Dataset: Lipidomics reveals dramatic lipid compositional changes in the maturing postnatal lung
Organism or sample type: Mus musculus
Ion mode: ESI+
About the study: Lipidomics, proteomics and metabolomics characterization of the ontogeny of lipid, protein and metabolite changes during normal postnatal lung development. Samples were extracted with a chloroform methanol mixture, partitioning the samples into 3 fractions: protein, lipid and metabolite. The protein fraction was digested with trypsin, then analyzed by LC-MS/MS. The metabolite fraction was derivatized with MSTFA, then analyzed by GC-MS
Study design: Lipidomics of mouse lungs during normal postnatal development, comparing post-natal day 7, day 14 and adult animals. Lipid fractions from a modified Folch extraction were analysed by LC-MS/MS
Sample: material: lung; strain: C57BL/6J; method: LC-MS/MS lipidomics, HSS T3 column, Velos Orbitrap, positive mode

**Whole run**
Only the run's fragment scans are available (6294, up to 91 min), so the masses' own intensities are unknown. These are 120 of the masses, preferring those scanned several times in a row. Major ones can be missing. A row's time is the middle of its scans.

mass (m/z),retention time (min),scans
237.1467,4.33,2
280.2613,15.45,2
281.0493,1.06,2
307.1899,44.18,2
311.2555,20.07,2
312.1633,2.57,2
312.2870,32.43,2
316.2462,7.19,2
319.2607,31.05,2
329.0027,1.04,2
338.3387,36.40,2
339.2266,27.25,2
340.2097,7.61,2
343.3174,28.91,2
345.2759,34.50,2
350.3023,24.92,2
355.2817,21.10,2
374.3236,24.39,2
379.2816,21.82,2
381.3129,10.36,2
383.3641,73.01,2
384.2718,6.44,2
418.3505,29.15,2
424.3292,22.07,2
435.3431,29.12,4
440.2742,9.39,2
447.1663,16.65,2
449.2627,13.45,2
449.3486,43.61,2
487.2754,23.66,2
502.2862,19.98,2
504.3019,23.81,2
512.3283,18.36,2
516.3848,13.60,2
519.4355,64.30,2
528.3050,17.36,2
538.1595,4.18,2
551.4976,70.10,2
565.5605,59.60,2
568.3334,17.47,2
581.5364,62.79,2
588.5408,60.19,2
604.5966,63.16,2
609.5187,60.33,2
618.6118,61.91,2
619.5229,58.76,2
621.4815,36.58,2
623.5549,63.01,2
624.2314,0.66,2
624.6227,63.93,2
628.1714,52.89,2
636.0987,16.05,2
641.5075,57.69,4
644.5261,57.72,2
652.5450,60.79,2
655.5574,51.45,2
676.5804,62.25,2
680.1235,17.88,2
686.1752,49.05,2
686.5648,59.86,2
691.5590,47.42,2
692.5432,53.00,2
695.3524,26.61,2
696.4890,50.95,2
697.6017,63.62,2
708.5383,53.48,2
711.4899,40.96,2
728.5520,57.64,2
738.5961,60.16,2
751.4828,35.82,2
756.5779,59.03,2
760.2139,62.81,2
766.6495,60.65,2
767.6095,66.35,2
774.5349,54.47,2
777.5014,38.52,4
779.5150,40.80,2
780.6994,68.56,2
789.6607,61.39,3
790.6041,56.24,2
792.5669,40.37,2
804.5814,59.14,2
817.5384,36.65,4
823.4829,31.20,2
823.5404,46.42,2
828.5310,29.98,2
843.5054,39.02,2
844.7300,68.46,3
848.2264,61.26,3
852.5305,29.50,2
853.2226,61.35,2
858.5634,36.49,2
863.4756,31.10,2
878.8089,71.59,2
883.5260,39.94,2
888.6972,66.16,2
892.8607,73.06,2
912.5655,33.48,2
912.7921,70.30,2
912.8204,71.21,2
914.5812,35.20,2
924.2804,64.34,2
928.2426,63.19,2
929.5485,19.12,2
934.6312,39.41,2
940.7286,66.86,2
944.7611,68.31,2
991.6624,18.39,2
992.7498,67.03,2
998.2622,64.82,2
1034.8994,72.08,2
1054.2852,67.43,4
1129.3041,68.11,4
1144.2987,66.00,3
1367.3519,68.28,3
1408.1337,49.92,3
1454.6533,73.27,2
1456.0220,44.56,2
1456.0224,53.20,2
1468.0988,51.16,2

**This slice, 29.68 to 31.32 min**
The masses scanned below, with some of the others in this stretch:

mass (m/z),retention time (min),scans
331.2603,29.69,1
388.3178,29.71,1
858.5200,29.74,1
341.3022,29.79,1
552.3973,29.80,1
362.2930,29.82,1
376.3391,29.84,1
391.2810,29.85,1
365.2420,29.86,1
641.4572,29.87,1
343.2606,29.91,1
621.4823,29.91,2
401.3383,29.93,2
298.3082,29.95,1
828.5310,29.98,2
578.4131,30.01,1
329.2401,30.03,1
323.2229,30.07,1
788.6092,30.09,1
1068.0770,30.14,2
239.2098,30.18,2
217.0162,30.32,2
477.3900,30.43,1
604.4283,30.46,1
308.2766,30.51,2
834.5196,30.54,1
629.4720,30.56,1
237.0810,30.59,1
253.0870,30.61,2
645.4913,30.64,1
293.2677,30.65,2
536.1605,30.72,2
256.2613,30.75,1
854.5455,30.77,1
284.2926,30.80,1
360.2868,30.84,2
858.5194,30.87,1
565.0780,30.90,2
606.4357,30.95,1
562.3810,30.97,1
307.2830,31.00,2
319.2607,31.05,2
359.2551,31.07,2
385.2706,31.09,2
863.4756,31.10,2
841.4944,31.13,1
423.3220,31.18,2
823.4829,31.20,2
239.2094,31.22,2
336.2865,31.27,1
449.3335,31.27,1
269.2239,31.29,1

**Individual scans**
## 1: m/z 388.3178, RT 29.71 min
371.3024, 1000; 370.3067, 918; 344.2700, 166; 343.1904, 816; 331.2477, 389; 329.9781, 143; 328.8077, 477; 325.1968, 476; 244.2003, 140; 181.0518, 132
Tentative composition C25H42NO2+. Much of the strong signal is not assigned to this ion.

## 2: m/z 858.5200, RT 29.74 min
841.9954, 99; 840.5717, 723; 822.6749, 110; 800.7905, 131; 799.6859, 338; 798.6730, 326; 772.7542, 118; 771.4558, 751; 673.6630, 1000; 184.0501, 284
Composition C46H78NNaO10P+; not identified further. A better scan would help confirm this. Much of the strong signal is not assigned to this ion.

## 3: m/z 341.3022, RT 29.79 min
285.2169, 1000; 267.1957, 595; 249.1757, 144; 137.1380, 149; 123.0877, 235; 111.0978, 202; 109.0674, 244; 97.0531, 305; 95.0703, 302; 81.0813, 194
Composition C21H41O3+; not identified further. A better scan would help confirm this. Much of the strong signal is not assigned to this ion.

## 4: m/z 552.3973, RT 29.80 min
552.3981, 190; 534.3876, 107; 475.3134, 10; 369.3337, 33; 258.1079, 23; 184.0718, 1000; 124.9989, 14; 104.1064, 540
Level 3: LPC 20:0 | C28H58NO7P | [M+H]+.
Annotated peaks:
104.1064: C5H14NO+
184.0718: C5H15NO4P+
534.3876: C28H57NO6P+
552.3981: C28H59NO7P+ precursor

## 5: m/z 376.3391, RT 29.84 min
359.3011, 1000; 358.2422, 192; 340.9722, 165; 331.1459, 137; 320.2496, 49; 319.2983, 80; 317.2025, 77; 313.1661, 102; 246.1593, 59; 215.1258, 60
Tentative composition C21H46NO4+. A better scan would help confirm this.

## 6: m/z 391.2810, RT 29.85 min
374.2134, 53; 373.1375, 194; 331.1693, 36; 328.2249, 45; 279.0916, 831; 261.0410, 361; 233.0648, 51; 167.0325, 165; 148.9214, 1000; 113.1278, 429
Tentative composition C24H39O4+. Much of the strong signal is not assigned to this ion.

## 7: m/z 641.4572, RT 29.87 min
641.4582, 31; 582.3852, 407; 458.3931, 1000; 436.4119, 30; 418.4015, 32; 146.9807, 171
Ion C33H67N2NaO6P+, likely [M+Na]+ of C33H67N2O6P; structure open.
Annotated peaks:
146.9807: C2H5NaO4P+
458.3931: C28H53NNaO2+
582.3852: C30H58NNaO6P+
641.4582: C33H67N2NaO6P+ precursor

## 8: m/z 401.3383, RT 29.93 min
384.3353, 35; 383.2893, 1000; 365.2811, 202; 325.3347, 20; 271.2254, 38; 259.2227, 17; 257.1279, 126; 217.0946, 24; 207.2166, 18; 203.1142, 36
Composition C27H45O2+; not identified further. A better scan would help confirm this. Much of the strong signal is not assigned to this ion.

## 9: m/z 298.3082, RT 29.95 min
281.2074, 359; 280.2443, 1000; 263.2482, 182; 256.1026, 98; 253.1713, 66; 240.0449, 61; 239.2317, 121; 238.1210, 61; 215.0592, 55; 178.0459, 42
Tentative composition C19H40NO+. Much of the strong signal is not assigned to this ion.

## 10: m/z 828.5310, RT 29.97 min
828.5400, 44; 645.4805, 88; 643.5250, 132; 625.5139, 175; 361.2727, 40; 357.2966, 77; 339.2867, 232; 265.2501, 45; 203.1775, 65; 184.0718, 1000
Ion C44H79NO11P+, likely [M+H]+ of C44H78NO11P; structure open. Likely class: Glycerophospholipids.
Annotated peaks:
184.0718: C5H15NO4P+
203.1775: C15H23+
265.2501: C18H33O+
339.2867: C21H39O3+
357.2966: C21H41O4+
643.5250: C41H71O5+
645.4805: C36H70O7P+
828.5400: C44H79NO11P+ precursor

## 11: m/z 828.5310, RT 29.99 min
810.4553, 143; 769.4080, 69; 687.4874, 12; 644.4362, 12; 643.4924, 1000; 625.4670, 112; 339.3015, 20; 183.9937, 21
Ion C44H79NO11P+, likely [M+H]+ of C44H78NO11P; structure open. A better scan would help confirm this.
Annotated peaks:
625.4670: C39H63NO5+•
643.4924: C43H65NO3+•

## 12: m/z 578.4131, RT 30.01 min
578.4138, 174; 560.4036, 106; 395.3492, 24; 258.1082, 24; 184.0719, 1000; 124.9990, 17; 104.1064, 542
Level 3: LPC 22:1 | C30H60NO7P | [M+H]+.
Annotated peaks:
104.1064: C5H14NO+
184.0719: C5H15NO4P+
560.4036: C30H59NO6P+
578.4138: C30H61NO7P+ precursor

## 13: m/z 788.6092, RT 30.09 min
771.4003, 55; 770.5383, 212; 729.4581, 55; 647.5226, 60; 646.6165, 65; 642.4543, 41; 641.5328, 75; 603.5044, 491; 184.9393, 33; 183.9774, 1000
Tentatively the lipid PC 36:1 (C44H86NO8P, [M+H]+).

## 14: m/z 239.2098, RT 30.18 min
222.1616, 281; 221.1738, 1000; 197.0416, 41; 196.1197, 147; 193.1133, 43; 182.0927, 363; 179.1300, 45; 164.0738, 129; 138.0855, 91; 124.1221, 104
Composition C14H27N2O+; not identified further. A better scan would help confirm this. Much of the strong signal is not assigned to this ion.

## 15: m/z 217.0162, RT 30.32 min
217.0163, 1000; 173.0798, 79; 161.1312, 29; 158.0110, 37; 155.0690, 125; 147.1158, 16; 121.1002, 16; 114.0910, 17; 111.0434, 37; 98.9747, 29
Small ions: 111.0434 C6H7O2+.

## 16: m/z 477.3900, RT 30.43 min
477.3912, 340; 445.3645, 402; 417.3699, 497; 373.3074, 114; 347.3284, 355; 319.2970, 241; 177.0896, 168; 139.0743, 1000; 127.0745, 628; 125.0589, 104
Composition C30H53O4+; not identified further.
Annotated peaks:
125.0589: C7H9O2+
127.0745: C7H11O2+
139.0743: C8H11O2+
177.0896: C11H13O2+
319.2970: C22H39O+
347.3284: C24H43O+
373.3074: C25H41O2+
417.3699: C28H49O2+
445.3645: C29H49O3+
477.3912: C30H53O4+ precursor

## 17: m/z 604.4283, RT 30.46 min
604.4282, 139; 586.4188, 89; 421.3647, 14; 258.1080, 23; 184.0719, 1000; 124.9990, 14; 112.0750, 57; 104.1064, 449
[M+H]+ of LPC 24:2, C32H62NO7P (rule-based lipid annotation).
Annotated peaks:
104.1064: C5H14NO+
112.0750: C6H10NO+
184.0719: C5H15NO4P+
586.4188: C32H61NO6P+
604.4282: C32H63NO7P+ precursor

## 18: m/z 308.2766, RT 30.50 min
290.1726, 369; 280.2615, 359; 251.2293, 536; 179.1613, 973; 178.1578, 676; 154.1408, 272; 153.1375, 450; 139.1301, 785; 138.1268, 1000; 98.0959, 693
Small ions: 98.0959 C6H12N+.

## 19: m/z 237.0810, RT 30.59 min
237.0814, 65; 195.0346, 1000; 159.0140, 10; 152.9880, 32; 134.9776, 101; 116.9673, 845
Reads as inorganic or metal-containing ion.

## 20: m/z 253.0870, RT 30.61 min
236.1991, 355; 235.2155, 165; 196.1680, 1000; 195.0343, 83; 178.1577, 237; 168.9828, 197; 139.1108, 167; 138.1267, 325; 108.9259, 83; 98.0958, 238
Small ions: 139.1108 C9H15O+.

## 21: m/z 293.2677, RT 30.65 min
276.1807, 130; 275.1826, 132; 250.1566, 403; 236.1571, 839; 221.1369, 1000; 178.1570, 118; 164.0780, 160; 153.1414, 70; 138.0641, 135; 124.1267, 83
Composition C17H33N4+; not identified further. A better scan would help confirm this. Much of the strong signal is not assigned to this ion.

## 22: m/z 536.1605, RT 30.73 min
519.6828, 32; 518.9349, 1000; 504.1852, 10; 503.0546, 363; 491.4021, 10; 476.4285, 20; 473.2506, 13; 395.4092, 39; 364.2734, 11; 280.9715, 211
Reads as siloxane background ion. A better scan would help confirm this.

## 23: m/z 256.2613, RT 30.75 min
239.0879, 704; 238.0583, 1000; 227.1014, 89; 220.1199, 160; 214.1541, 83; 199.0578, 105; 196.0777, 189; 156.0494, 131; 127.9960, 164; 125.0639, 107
Tentative composition C16H34NO+. Much of the strong signal is not assigned to this ion.

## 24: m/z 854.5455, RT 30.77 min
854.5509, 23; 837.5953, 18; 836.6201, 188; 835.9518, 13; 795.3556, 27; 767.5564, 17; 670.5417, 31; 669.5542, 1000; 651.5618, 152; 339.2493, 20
Tentative composition C46H81NO11P+. A better scan would help confirm this.
Annotated peaks:
669.5542: C40H78O5P+
854.5509: C46H81NO11P+ precursor

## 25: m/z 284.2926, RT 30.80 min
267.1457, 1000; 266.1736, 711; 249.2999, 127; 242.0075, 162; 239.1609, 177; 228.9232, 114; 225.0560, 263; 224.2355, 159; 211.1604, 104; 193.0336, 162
Tentative composition C18H38NO+. Much of the strong signal is not assigned to this ion.

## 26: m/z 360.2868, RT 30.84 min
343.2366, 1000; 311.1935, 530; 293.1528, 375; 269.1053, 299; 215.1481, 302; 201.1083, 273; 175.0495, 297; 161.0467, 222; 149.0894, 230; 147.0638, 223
Composition C23H38NO2+; not identified further. A better scan would help confirm this. Much of the strong signal is not assigned to this ion.

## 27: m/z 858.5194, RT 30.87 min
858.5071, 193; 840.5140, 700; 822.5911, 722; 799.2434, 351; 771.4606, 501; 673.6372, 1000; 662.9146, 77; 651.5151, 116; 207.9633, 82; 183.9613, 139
Tentative composition C46H78NNaO10P+. Another ion of the same compound would help confirm this. Much of the strong signal is not assigned to this ion.

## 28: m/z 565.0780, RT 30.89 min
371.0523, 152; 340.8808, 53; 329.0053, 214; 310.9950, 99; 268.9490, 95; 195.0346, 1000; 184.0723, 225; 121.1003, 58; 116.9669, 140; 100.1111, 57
[M+H]+ of C16H26N2O16P2; a weak lead is dTDP-D-glucose, Cc1cn(C2CC(O)C(COP(=O)(O)OP(=O)(O)OC3OC(CO)C(O)C(O)C3O)O2)c(=O)[nH]c1=O or something close to it. A better scan would help confirm this.
Annotated peaks:
100.1111: C6H14N+
121.1003: C9H13+
184.0723: C5H15NO4P+
371.0523: C14H17N2O6P2+

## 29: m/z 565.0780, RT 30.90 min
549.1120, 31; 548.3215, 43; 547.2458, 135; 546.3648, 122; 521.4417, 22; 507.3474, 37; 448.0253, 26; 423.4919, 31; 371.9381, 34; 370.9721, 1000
[M+H]+ of C16H26N2O16P2; a weak lead is dTDP-D-glucose, Cc1cn(C2CC(O)C(COP(=O)(O)OP(=O)(O)OC3OC(CO)C(O)C(O)C3O)O2)c(=O)[nH]c1=O or something close to it.

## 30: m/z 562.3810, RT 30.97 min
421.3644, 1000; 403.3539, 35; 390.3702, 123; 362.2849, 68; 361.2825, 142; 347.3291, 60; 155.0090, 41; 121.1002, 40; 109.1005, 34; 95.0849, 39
[M+H]+ of LPE 24:2, C29H56NO7P (rule-based lipid annotation).
Annotated peaks:
155.0090: C3H8O5P+
347.3291: C24H43O+
390.3702: C26H48NO+
421.3644: C27H49O3+

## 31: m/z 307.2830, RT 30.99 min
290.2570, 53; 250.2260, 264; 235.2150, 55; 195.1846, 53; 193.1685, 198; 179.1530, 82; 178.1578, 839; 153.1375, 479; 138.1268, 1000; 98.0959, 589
Ion C18H35N4+, likely [M+H]+ of C18H34N4; structure open.
Chance of each structure for C18H34N4 [M+H]+:
CC1(C)CC(=NN=C2CC(C)(C)NC(C)(C)C2)CC(C)(C)N1 0.22
CCC1CC(=NN=C2CC(C)(C)NC(C)(C)C2)CC(C)(C)N1 0.09
other 0.69
Annotated peaks:
98.0959: C6H12N+
138.1268: C9H16N+
153.1375: C9H17N2+
178.1578: C12H20N+
179.1530: C11H19N2+
193.1685: C12H21N2+
195.1846: C12H23N2+
235.2150: C15H27N2+
250.2260: C15H28N3+
290.2570: C18H32N3+

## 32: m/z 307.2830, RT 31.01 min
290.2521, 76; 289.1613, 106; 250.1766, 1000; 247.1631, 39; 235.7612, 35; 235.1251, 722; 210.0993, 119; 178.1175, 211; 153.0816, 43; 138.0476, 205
Composition C18H35N4+; not identified further. A better scan would help confirm this. Much of the strong signal is not assigned to this ion.

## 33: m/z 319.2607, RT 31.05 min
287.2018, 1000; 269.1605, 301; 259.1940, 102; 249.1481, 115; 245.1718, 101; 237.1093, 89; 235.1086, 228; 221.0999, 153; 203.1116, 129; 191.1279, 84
Composition C21H35O2+; not identified further. A better scan would help confirm this. Much of the strong signal is not assigned to this ion.

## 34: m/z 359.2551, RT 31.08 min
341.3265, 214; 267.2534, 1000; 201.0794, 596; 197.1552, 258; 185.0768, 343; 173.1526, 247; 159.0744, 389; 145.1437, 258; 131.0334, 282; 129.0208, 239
Composition C23H35O3+; not identified further. A better scan would help confirm this. Much of the strong signal is not assigned to this ion.

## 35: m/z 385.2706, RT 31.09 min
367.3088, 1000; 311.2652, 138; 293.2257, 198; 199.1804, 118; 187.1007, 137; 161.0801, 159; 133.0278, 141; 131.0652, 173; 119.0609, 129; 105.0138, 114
Composition C25H37O3+; not identified further. A better scan would help confirm this. Much of the strong signal is not assigned to this ion.

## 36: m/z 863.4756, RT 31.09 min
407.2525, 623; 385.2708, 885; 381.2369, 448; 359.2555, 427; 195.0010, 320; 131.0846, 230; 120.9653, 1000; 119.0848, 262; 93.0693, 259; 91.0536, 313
Small ions: 131.0846 C10H11+, 119.0848 C9H11+, 93.0693 C7H9+, 91.0536 C7H7+. Possible markers: 91.0536 (benzyl or tropylium).

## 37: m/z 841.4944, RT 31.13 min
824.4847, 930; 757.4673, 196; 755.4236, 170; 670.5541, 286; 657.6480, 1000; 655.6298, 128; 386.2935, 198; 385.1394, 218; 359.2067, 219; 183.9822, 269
Tentative composition C46H75NaO10P+. Another ion of the same compound would help confirm this. Much of the strong signal is not assigned to this ion.

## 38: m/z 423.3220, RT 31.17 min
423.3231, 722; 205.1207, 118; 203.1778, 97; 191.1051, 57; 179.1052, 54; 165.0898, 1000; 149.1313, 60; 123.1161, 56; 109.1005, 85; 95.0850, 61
Composition C29H43O2+; not identified further. Likely class: Prenol lipids.
Annotated peaks:
95.0850: C7H11+
109.1005: C8H13+
123.1161: C9H15+
149.1313: C11H17+
165.0898: C10H13O2+
179.1052: C11H15O2+
191.1051: C12H15O2+
203.1778: C15H23+
205.1207: C13H17O2+
423.3231: C29H43O2+ precursor

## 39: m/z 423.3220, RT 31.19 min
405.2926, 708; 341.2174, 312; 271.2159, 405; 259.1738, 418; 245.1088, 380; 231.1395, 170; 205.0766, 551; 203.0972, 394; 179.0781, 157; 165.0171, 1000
Composition C29H43O2+; not identified further. A better scan would help confirm this. Much of the strong signal is not assigned to this ion.

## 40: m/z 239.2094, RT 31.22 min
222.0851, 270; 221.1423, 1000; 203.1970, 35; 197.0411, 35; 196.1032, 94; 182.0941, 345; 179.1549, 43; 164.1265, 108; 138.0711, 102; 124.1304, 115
Composition C14H27N2O+; not identified further. A better scan would help confirm this. Much of the strong signal is not assigned to this ion.

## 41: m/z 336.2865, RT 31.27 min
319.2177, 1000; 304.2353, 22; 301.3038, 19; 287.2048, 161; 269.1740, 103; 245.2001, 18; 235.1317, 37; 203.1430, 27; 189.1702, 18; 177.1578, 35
Tentative composition C21H38NO2+. Much of the strong signal is not assigned to this ion.

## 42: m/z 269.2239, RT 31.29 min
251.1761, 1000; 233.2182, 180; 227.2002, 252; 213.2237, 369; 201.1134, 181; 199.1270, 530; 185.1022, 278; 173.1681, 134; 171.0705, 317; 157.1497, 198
Tentative composition C20H29+. Another ion of the same compound would help confirm this. Much of the strong signal is not assigned to this ion.

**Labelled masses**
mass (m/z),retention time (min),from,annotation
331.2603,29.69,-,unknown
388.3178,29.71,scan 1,tentatively C25H42NO2+ (the spectrum may be mixed)
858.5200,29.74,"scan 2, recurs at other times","probably C46H78NNaO10P+ (the spectrum may be mixed) (perhaps background, or a peak's tail)"
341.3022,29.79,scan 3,probably C21H41O3+ (the spectrum may be mixed)
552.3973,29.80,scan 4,"LPC 20:0, C28H58NO7P [M+H]+"
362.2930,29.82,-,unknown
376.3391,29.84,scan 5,tentatively C21H46NO4+
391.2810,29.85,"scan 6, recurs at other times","tentatively C24H39O4+ (the spectrum may be mixed) (perhaps background, or a peak's tail)"
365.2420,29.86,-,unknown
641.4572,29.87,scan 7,probably C33H67N2O6P [M+Na]+
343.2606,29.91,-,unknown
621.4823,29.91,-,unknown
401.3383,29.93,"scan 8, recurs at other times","probably C27H45O2+ (the spectrum may be mixed) (perhaps background, or a peak's tail)"
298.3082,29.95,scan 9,tentatively C19H40NO+ (the spectrum may be mixed)
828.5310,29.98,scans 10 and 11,probably C44H78NO11P [M+H]+
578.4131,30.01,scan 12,"LPC 22:1, C30H60NO7P [M+H]+"
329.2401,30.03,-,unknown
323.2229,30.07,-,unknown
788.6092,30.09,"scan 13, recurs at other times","tentatively PC 36:1, C44H86NO8P [M+H]+ (perhaps background, or a peak's tail)"
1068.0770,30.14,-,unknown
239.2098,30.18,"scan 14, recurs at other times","probably C14H27N2O+ (the spectrum may be mixed) (perhaps background, or a peak's tail)"
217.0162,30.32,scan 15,unknown
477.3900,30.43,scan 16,C30H53O4+
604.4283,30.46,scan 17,"LPC 24:2, C32H62NO7P [M+H]+"
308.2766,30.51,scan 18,unknown
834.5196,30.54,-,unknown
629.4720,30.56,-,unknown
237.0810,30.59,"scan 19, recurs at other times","probably an inorganic or metal-containing ion (perhaps background, or a peak's tail)"
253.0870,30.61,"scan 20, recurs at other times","unknown (perhaps background, or a peak's tail)"
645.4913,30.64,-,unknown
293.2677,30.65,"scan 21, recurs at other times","probably C17H33N4+ (the spectrum may be mixed) (perhaps background, or a peak's tail)"
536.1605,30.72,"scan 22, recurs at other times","probably a siloxane background ion (perhaps background, or a peak's tail)"
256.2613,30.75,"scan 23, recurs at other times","tentatively C16H34NO+ (the spectrum may be mixed) (perhaps background, or a peak's tail)"
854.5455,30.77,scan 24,tentatively C46H81NO11P+
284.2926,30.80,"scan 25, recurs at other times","tentatively C18H38NO+ (the spectrum may be mixed) (perhaps background, or a peak's tail)"
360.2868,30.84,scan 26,probably C23H38NO2+ (the spectrum may be mixed)
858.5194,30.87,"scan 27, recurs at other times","tentatively C46H78NNaO10P+ (the spectrum may be mixed) (perhaps background, or a peak's tail)"
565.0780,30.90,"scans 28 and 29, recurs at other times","tentatively dTDP-D-glucose or an isomer, C16H26N2O16P2 [M+H]+ (perhaps background, or a peak's tail)"
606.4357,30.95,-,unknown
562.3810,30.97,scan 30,"LPE 24:2, C29H56NO7P [M+H]+"
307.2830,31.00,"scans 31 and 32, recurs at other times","probably C18H34N4 [M+H]+ (perhaps background, or a peak's tail)"
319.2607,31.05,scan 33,probably C21H35O2+ (the spectrum may be mixed)
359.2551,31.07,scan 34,probably C23H35O3+ (the spectrum may be mixed)
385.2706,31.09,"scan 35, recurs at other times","probably C25H37O3+ (the spectrum may be mixed) (perhaps background, or a peak's tail)"
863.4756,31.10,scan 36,unknown
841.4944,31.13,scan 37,tentatively C46H75NaO10P+ (the spectrum may be mixed)
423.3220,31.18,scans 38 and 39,C29H43O2+
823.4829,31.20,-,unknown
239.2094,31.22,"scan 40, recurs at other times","probably C14H27N2O+ (the spectrum may be mixed) (perhaps background, or a peak's tail)"
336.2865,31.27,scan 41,tentatively C21H38NO2+ (the spectrum may be mixed)
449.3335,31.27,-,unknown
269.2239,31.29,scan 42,tentatively C20H29+ (the spectrum may be mixed)